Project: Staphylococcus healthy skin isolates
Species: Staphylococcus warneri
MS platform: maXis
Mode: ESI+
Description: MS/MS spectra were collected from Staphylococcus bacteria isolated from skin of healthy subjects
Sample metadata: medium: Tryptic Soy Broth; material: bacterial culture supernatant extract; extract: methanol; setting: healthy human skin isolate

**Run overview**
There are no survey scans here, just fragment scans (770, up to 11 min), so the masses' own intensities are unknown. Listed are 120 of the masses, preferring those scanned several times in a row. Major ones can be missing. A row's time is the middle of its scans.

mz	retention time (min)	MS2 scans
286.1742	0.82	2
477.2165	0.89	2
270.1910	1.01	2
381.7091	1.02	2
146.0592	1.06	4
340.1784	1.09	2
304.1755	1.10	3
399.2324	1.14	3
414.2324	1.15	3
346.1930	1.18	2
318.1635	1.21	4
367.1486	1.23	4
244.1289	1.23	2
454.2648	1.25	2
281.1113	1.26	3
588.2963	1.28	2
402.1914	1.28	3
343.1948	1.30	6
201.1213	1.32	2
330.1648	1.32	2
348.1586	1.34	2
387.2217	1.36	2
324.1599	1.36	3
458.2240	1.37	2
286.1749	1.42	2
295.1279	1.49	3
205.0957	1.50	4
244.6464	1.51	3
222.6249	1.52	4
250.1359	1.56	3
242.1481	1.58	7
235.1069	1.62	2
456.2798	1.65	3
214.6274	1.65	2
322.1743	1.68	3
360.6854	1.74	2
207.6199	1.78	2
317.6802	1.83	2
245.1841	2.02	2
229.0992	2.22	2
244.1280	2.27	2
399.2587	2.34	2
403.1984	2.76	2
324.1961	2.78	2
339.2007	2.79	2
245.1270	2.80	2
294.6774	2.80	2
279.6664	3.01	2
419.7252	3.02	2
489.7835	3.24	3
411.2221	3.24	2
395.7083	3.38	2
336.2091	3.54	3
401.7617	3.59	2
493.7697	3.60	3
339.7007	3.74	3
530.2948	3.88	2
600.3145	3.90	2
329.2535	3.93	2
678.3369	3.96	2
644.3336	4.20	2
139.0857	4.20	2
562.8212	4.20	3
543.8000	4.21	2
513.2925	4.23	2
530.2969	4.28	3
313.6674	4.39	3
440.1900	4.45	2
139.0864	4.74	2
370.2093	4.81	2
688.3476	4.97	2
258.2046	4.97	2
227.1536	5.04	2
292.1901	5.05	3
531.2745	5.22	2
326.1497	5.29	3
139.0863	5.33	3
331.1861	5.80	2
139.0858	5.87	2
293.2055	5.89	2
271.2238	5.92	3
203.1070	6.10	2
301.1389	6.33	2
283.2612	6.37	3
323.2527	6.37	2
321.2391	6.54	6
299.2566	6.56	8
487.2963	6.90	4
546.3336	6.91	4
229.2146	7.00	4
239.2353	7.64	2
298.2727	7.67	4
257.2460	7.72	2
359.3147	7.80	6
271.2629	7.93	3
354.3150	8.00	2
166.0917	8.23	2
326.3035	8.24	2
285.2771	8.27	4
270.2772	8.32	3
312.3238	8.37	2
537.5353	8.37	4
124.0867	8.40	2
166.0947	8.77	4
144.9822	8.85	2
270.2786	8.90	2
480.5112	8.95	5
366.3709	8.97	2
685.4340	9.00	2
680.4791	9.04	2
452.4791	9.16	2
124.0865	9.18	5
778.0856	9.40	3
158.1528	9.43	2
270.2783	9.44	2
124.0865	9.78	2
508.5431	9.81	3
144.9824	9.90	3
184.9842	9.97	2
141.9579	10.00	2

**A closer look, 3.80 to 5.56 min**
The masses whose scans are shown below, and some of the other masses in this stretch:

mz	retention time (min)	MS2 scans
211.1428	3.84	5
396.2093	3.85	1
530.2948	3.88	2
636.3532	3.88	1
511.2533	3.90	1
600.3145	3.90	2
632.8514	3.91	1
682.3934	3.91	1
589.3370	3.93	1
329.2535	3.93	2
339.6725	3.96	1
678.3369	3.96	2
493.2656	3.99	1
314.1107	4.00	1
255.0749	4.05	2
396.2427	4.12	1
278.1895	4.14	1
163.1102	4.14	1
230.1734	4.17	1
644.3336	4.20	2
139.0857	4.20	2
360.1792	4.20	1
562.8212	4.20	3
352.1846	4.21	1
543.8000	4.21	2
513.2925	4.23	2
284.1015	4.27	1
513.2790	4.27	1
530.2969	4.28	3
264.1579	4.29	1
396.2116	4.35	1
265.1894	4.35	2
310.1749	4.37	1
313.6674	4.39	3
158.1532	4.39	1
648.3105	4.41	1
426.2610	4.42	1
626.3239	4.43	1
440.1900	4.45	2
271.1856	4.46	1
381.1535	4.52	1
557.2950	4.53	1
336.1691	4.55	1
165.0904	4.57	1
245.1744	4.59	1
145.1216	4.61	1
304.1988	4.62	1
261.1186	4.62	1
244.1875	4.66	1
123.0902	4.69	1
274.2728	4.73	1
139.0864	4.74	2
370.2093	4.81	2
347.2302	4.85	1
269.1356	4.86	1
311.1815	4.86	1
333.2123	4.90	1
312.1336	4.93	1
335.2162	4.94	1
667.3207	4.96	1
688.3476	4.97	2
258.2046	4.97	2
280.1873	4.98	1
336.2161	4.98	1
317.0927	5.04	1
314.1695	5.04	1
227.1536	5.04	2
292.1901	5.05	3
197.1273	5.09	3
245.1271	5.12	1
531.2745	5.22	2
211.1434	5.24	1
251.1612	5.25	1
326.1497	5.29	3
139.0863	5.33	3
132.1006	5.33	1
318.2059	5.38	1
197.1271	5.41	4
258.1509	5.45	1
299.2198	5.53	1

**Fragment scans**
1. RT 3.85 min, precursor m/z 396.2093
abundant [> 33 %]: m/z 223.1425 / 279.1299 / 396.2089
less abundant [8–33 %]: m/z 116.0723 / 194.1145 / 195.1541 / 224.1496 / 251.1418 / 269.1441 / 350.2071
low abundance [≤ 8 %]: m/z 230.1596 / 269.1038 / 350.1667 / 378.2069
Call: Ion C19H30N3O6+, likely [M+H]+ of C19H29N3O6; structure open. A better scan would help confirm this.
Fragment ions:
  m/z 396.2089 precursor
  m/z 350.2071 C18H28N3O4+ loss of CH2O2
  m/z 350.1667 C17H24N3O5+ loss of C2H6O
  m/z 251.1418 C18H19O+
  m/z 224.1496 C9H22NO5+
  m/z 223.1425 C12H19N2O2+
  m/z 194.1145 C6H16N3O4+
  m/z 116.0723 C5H10NO2+

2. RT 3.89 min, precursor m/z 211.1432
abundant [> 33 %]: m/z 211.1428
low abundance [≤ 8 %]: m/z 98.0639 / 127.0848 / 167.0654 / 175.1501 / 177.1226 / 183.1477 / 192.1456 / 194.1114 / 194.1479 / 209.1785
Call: Ion C11H19N2O2+, likely [M+H]+ of C11H18N2O2; structure open.

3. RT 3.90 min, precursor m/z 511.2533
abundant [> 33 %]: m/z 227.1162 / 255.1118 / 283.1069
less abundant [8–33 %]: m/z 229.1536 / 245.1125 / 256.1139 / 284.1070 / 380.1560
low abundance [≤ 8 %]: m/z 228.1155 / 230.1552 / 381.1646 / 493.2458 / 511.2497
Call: Tentative composition C27H35N4O6+.
Fragment ions:
  m/z 511.2497 precursor
  m/z 381.1646 C23H25O5+
  m/z 380.1560 C21H22N3O4+
  m/z 283.1069 C16H15N2O3+
  m/z 255.1118 C15H15N2O2+
  m/z 245.1125 C10H17N2O5+
  m/z 229.1536 C11H21N2O3+

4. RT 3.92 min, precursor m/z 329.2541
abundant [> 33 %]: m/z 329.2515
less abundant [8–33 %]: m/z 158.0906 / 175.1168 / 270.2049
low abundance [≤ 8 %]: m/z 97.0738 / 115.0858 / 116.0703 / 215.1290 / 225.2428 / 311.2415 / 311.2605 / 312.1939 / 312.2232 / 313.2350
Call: Ion C16H33N4O3+, likely [M+H]+ of C16H32N4O3; structure open. Likely class: Carboxylic acids and derivatives.
Fragment ions:
  m/z 329.2515 precursor
  m/z 311.2415 C16H31N4O2+ loss of H2O
  m/z 270.2049 C15H28NO3+ loss of CH5N3
  m/z 175.1168 C6H15N4O2+
  m/z 158.0906 C6H12N3O2+
  m/z 116.0703 C5H10NO2+
  m/z 115.0858 C5H11N2O+

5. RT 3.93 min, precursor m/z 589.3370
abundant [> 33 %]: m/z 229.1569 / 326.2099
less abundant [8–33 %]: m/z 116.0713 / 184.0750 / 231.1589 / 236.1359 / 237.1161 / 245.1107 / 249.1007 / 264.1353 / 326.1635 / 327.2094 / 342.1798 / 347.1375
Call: Ion C29H45N6O7+, likely [M+H]+ of C29H44N6O7; structure open. A better scan would help confirm this.
Fragment ions:
  m/z 347.1375 C16H19N4O5+
  m/z 236.1359 C7H18N5O4+
  m/z 184.0750 C12H10NO+
  m/z 116.0713 C5H10NO2+

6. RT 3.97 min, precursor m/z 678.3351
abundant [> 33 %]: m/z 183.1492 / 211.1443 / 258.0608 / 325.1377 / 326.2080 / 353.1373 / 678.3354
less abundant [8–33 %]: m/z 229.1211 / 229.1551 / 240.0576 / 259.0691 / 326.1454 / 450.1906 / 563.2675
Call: Unassigned.

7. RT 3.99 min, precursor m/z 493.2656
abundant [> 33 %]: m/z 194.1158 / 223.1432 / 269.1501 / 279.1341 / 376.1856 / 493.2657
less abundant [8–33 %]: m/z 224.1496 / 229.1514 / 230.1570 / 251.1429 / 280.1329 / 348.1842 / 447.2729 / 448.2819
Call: Ion C24H37N4O7+, likely [M+H]+ of C24H36N4O7; structure open.
Fragment ions:
  m/z 493.2657 precursor
  m/z 376.1856 C19H26N3O5+
  m/z 279.1341 C14H19N2O4+
  m/z 251.1429 C18H19O+
  m/z 224.1496 C9H22NO5+
  m/z 223.1432 C12H19N2O2+

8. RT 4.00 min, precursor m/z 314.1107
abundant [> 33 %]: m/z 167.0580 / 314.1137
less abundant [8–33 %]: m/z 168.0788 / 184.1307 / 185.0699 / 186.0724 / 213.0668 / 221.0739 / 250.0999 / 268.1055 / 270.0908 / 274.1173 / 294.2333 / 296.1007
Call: Ion C16H16N3O4+, likely [M+H]+ of C16H15N3O4; structure open. A better scan would help confirm this.
Fragment ions:
  m/z 314.1137 precursor
  m/z 296.1007 C16H14N3O3+ loss of H2O
  m/z 268.1055 C15H14N3O2+ loss of CH2O2
  m/z 250.0999 C15H12N3O+ loss of CH2O2 + H2O
  m/z 213.0668 C12H9N2O2+
  m/z 185.0699 C11H9N2O+
  m/z 168.0788 C12H10N+

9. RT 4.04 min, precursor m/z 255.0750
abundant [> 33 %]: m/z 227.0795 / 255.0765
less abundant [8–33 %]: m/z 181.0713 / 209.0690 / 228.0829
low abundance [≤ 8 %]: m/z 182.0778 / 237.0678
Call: Ion C14H11N2O3+, likely [M+H]+ of C14H10N2O3; structure open.
Fragment ions:
  m/z 255.0765 precursor
  m/z 237.0678 C14H9N2O2+ loss of H2O
  m/z 227.0795 C13H11N2O2+ loss of CO
  m/z 209.0690 C13H9N2O+ loss of CH2O2
Ranked candidates for C14H10N2O3 [M+H]+:
  9H-Pyrido(3,4-b)indole-3-carboxylic acid, 1-acetyl-, CC(=O)c1nc(C(=O)O)cc2c1[nH]c1ccccc12, p=15%
  O=C(O)c1cc2c([nH]c3ccccc32)c(C=CO)n1 (in silico), p=10%
  something else, p=75%

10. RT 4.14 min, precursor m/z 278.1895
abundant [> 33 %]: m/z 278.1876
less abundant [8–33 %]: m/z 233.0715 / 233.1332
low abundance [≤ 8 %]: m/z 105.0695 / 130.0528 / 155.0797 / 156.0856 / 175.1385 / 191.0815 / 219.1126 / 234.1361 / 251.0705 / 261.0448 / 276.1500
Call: Tentative composition C20H24N+.

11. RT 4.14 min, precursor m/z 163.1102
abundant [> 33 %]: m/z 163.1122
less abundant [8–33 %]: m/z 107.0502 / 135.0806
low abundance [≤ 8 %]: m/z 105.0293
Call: Ion formula C11H15O+; adduct and structure open.
Fragment ions:
  m/z 163.1122 precursor
  m/z 135.0806 C9H11O+ loss of C2H4
  m/z 107.0502 C7H7O+ loss of C4H8
Ranked candidates for C11H16O2 [M+H-H2O]+:
  1-(4-ethoxyphenyl)propan-1-ol, CCOc1ccc(C(O)CC)cc1, p=18%
  something else, p=82%

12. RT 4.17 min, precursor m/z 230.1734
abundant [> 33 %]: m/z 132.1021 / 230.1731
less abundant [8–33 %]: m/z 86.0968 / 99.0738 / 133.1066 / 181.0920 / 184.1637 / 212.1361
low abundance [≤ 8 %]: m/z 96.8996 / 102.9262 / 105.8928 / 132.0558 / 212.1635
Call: Ion C12H24NO3+, likely [M+H]+ of C12H23NO3; structure open. Likely class: Carboxylic acids and derivatives. A better scan would help confirm this.
Fragment ions:
  m/z 230.1731 precursor
  m/z 212.1635 C12H22NO2+ loss of H2O
  m/z 132.1021 C6H14NO2+ loss of C6H10O
  m/z 86.0968 C5H12N+

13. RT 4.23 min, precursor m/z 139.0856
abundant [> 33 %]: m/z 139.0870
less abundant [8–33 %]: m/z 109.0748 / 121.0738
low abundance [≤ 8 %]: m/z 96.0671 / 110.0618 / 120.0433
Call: Ion C7H11N2O+, likely [M+H]+ of C7H10N2O; structure open.
Fragment ions:
  m/z 139.0870 precursor
  m/z 109.0748 C6H9N2+ loss of CH2O
Ranked candidates for C7H10N2O [M+H]+:
  4,4a,5,8-tetrahydro-2H-pyrido[2,3-d][1,3]oxazine, C1=CNC2=NCOCC2C1, p=37%
  1-methyl-4-(oxiran-2-ylmethyl)imidazole, Cn1cnc(CC2CO2)c1, p=8%
  [(2-methyl-3-pyridinyl)amino]methanol, Cc1ncccc1NCO, p=7%
  1-methyl-2-(oxiran-2-ylmethyl)imidazole, Cn1ccnc1CC1CO1, p=4%
  something else, p=44%

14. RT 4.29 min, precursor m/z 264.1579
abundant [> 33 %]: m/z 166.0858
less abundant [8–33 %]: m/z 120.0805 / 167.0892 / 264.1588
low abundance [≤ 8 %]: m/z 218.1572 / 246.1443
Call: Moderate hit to Phe-C6:0, C(c1ccccc1)C(NC(=O)CCCCC)C(=O)O; C15H21NO3 as [M+H]+. The formula is firmer than the structure.
Fragment ions:
  m/z 264.1588 precursor
  m/z 166.0858 C9H12NO2+ loss of C6H10O
  m/z 120.0805 C8H10N+

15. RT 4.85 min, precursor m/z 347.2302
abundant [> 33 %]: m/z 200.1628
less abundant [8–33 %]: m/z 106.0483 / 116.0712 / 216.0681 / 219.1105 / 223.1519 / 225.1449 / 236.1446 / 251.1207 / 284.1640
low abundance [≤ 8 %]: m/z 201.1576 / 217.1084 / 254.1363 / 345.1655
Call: Low-mass fragments fit 116.0712 C5H10NO2+, 106.0483 C3H8NO3+. Candidate ion formulas, none certain: C20H31N2O3+ 0.15.

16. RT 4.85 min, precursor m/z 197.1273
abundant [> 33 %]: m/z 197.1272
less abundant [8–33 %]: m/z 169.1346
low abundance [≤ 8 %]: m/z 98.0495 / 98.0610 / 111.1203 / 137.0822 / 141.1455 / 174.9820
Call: Tentative composition C10H17N2O2+.
Fragment ions:
  m/z 197.1272 precursor
  m/z 169.1346 C9H17N2O+ loss of CO
  m/z 98.0610 C5H8NO+ loss of C5H9NO

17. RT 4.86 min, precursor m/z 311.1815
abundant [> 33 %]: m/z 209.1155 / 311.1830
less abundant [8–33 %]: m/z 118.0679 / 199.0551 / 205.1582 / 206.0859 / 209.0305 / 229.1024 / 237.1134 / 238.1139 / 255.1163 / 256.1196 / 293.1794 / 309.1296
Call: Tentative composition C17H27O5+. A better scan would help confirm this.

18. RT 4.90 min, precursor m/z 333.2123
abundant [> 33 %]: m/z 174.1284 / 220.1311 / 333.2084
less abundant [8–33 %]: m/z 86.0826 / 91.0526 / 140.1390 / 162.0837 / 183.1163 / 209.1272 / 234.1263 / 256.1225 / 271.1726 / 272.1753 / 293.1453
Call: Tentative composition C19H29N2O3+. A better scan would help confirm this.
Fragment ions:
  m/z 234.1263 C17H16N+
  m/z 220.1311 C13H18NO2+
  m/z 209.1272 C11H17N2O2+
  m/z 183.1163 C14H15+
  m/z 174.1284 C12H16N+
  m/z 91.0526 C7H7+

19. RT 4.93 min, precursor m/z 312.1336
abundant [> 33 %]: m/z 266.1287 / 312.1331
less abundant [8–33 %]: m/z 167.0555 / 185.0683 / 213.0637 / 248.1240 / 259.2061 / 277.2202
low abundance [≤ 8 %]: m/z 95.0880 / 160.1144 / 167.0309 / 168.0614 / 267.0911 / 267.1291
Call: Tentative composition C17H18N3O3+.
Fragment ions:
  m/z 312.1331 precursor
  m/z 266.1287 C16H16N3O+ loss of CH2O2
  m/z 213.0637 C12H9N2O2+ loss of C5H9NO
Ranked candidates for C17H17N3O3 [M+H]+:
  CC(C)C(NC(=O)c1cc2c(cn1)[nH]c1ccccc12)C(=O)O, p=18%
  something else, p=82%

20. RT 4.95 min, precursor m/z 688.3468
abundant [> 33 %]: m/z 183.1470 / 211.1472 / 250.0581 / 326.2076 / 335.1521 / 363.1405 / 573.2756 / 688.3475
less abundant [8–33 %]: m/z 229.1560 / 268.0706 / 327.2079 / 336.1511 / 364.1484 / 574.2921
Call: Tentative composition C36H46N7O7+.
Fragment ions:
  m/z 688.3475 precursor
  m/z 268.0706 C14H10N3O3+
  m/z 211.1472 C16H19+

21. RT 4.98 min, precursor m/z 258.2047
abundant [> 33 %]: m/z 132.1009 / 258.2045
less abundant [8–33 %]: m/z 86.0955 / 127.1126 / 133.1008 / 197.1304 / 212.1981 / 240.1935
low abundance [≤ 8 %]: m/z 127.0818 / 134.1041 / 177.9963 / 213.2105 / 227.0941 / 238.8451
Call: Ion C14H28NO3+, likely [M+H]+ of C14H27NO3; structure open. Likely class: Carboxylic acids and derivatives.
Fragment ions:
  m/z 258.2045 precursor
  m/z 240.1935 C14H26NO2+ loss of H2O
  m/z 212.1981 C13H26NO+ loss of CH2O2
  m/z 133.1008 C10H13+
  m/z 132.1009 C6H14NO2+
  m/z 127.1126 C8H15O+
  m/z 86.0955 C5H12N+

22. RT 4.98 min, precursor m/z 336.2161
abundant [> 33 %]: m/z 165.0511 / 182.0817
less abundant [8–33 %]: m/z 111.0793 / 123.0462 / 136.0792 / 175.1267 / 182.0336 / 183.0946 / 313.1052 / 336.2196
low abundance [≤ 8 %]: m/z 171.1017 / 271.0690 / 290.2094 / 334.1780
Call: Tentatively C10:0 N-Acyl Tyrosine, CCCCCCCCCC(=O)NC(Cc1ccc(O)cc1)C(=O)O or a related isomer (C19H29NO4, [M+H]+). A better scan would help confirm this.
Fragment ions:
  m/z 336.2196 precursor
  m/z 290.2094 C18H28NO2+ loss of CH2O2
  m/z 182.0817 C9H12NO3+
  m/z 171.1017 C9H15O3+
  m/z 111.0793 C7H11O+
Ranked candidates for C19H29NO4 [M+H]+:
  C10:0 N-Acyl Tyrosine, CCCCCCCCCC(=O)NC(Cc1ccc(O)cc1)C(=O)O, p=35%
  something else, p=65%

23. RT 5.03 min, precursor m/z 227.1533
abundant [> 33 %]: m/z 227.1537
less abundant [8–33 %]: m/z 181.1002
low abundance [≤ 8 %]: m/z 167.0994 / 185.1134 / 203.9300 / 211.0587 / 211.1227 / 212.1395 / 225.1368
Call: Tentative composition C15H19N2+. A better scan would help confirm this.

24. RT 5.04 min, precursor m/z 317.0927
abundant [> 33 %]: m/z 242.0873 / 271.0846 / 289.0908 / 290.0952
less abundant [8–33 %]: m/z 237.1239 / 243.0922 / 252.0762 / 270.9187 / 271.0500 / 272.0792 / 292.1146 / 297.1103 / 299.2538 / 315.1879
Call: Mass differences fit C2H6O to 271.0500, C2H2O3 to 243.0922.

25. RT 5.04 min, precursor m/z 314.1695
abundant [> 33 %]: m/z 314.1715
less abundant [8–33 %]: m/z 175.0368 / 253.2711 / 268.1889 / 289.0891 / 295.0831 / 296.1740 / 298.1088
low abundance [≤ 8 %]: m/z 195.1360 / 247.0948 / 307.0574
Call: Tentative composition C17H25NNaO3+. This ion alone may not settle the call.

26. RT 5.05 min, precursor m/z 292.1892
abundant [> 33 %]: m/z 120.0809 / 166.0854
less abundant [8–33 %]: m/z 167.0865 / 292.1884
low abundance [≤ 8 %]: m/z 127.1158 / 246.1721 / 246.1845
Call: Neutral formula C17H25NO3 ([M+H]+); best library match Phe-C8:0, SMILES CCCCCCCC(=O)NC(Cc1ccccc1)C(=O)O.
Fragment ions:
  m/z 292.1884 precursor
  m/z 246.1845 C16H24NO+ loss of CH2O2
  m/z 166.0854 C9H12NO2+
  m/z 120.0809 C8H10N+ phenylalanine immonium

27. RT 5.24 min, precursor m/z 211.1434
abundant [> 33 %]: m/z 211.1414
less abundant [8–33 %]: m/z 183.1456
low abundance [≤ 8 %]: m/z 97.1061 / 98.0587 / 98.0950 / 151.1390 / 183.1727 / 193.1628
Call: Ion formula C11H19N2O2+; adduct and structure open. A better scan would help confirm this.

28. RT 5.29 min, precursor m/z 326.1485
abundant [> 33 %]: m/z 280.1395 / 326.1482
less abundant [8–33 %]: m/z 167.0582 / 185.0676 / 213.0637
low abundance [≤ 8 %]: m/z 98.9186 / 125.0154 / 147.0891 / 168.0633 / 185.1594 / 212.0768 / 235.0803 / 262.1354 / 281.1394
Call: Tentative composition C18H20N3O3+. A better scan would help confirm this.

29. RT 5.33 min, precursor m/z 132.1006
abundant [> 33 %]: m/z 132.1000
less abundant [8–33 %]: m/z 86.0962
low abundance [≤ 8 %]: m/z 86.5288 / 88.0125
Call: Tentatively Leucine, CC(C)CC(N)C(=O)O or a related isomer (C6H13NO2, [M+H]+). Likely class: Carboxylic acids and derivatives.
Fragment ions:
  m/z 132.1000 precursor
  m/z 86.0962 C5H12N+ loss of CH2O2

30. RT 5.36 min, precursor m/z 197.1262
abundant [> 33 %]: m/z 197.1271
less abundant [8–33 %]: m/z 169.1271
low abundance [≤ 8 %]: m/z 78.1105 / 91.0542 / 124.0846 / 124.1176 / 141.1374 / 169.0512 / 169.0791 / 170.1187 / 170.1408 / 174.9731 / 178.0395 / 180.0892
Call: Tentative composition C10H17N2O2+. A better scan would help confirm this.

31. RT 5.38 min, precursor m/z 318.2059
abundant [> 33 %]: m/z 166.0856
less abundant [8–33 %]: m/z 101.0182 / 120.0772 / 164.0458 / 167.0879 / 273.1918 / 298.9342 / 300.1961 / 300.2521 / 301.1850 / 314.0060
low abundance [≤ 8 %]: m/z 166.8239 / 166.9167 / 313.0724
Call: Ion formula C19H28NO3+; adduct and structure open. Likely class: Carboxylic acids and derivatives.
Fragment ions:
  m/z 300.1961 C19H26NO2+ loss of H2O
  m/z 166.0856 C9H12NO2+

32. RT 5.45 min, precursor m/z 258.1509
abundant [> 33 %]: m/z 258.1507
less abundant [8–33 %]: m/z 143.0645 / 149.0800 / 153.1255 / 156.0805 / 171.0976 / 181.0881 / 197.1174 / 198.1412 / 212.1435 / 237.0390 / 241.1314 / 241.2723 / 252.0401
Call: Tentative composition C16H20NO2+. A better scan would help confirm this.
Fragment ions:
  m/z 258.1507 precursor
  m/z 212.1435 C15H18N+ loss of CH2O2
  m/z 156.0805 C11H10N+
  m/z 153.1255 C10H17O+

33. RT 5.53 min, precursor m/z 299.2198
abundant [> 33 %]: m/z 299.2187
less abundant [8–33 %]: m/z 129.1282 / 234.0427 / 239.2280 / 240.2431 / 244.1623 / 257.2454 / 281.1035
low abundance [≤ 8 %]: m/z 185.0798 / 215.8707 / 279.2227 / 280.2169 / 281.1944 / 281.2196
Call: Tentative composition C15H32NaO4+. This ion alone may not settle the call.

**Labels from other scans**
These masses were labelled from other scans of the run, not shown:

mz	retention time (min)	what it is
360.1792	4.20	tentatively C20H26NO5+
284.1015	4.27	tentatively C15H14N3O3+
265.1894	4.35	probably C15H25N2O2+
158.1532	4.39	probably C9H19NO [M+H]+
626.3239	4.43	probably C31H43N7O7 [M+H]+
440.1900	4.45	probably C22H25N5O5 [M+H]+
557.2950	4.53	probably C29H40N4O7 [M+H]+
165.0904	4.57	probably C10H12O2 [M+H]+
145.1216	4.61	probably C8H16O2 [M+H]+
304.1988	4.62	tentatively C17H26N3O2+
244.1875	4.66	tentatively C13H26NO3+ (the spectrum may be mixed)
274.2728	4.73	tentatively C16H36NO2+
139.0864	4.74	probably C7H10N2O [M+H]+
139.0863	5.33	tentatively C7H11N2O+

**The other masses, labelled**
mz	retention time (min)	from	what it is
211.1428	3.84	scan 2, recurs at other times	probably C11H18N2O2 [M+H]+ (perhaps background, or a peak's tail)
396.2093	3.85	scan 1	probably C19H29N3O6 [M+H]+
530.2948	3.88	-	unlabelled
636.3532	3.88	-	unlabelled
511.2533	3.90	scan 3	tentatively C27H35N4O6+
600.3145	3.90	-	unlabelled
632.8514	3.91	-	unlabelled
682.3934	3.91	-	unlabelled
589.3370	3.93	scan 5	probably C29H44N6O7 [M+H]+
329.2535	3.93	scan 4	probably C16H32N4O3 [M+H]+
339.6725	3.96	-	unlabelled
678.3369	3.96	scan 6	unlabelled
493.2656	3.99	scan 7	probably C24H36N4O7 [M+H]+
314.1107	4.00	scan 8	probably C16H15N3O4 [M+H]+
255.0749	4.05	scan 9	probably C14H10N2O3 [M+H]+
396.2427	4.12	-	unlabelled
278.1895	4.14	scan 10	tentatively C20H24N+
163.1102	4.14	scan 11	C11H15O+
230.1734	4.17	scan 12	probably C12H23NO3 [M+H]+
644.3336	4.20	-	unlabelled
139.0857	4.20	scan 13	probably C7H10N2O [M+H]+
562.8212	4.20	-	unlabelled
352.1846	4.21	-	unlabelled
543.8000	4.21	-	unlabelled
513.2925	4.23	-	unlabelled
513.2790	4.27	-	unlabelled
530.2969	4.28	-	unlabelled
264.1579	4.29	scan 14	tentatively Phe-C6:0 or an isomer, C15H21NO3 [M+H]+
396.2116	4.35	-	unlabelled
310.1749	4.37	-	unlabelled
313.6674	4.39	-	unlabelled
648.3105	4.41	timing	probably [M+Na]+ of the molecule that gives 626.3239 (C31H43N7O7)
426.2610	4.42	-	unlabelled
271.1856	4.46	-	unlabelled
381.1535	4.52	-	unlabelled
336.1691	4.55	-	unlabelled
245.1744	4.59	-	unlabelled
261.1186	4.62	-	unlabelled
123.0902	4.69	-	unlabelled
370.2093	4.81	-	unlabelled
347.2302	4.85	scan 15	unlabelled
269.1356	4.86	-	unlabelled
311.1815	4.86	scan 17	tentatively C17H27O5+
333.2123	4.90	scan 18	tentatively C19H29N2O3+
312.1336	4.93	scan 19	tentatively C17H18N3O3+
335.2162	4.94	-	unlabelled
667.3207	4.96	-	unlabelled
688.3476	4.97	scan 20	tentatively C36H46N7O7+
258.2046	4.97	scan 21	probably C14H27NO3 [M+H]+
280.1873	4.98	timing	probably [M+Na]+ of the molecule that gives 258.2046 (C14H27NO3)
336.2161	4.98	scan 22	tentatively C10:0 N-Acyl Tyrosine or an isomer, C19H29NO4 [M+H]+
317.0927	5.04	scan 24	unlabelled
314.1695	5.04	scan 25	tentatively C17H25NNaO3+
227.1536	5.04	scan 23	tentatively C15H19N2+
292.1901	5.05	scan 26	putatively Phe-C8:0, C17H25NO3 [M+H]+
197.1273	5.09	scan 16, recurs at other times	tentatively C10H17N2O2+ (perhaps background, or a peak's tail)
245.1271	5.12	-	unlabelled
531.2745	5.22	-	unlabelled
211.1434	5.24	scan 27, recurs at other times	probably C11H19N2O2+ (perhaps background, or a peak's tail)
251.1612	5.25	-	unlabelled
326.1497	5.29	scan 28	tentatively C18H20N3O3+
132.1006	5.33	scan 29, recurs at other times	tentatively Leucine or an isomer, C6H13NO2 [M+H]+ (perhaps background, or a peak's tail)
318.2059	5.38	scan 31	C19H28NO3+
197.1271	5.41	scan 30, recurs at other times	tentatively C10H17N2O2+ (perhaps background, or a peak's tail)
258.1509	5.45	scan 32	tentatively C16H20NO2+
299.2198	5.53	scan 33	tentatively C15H32NaO4+

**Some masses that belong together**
- At 4.43 min, 2 masses probably come from one molecule, C31H43N7O7: 626.3239 [M+H]+ and 648.3105 [M+Na]+.
- At 4.97 min, 2 masses probably come from one molecule, C14H27NO3: 258.2046 [M+H]+ and 280.1873 [M+Na]+.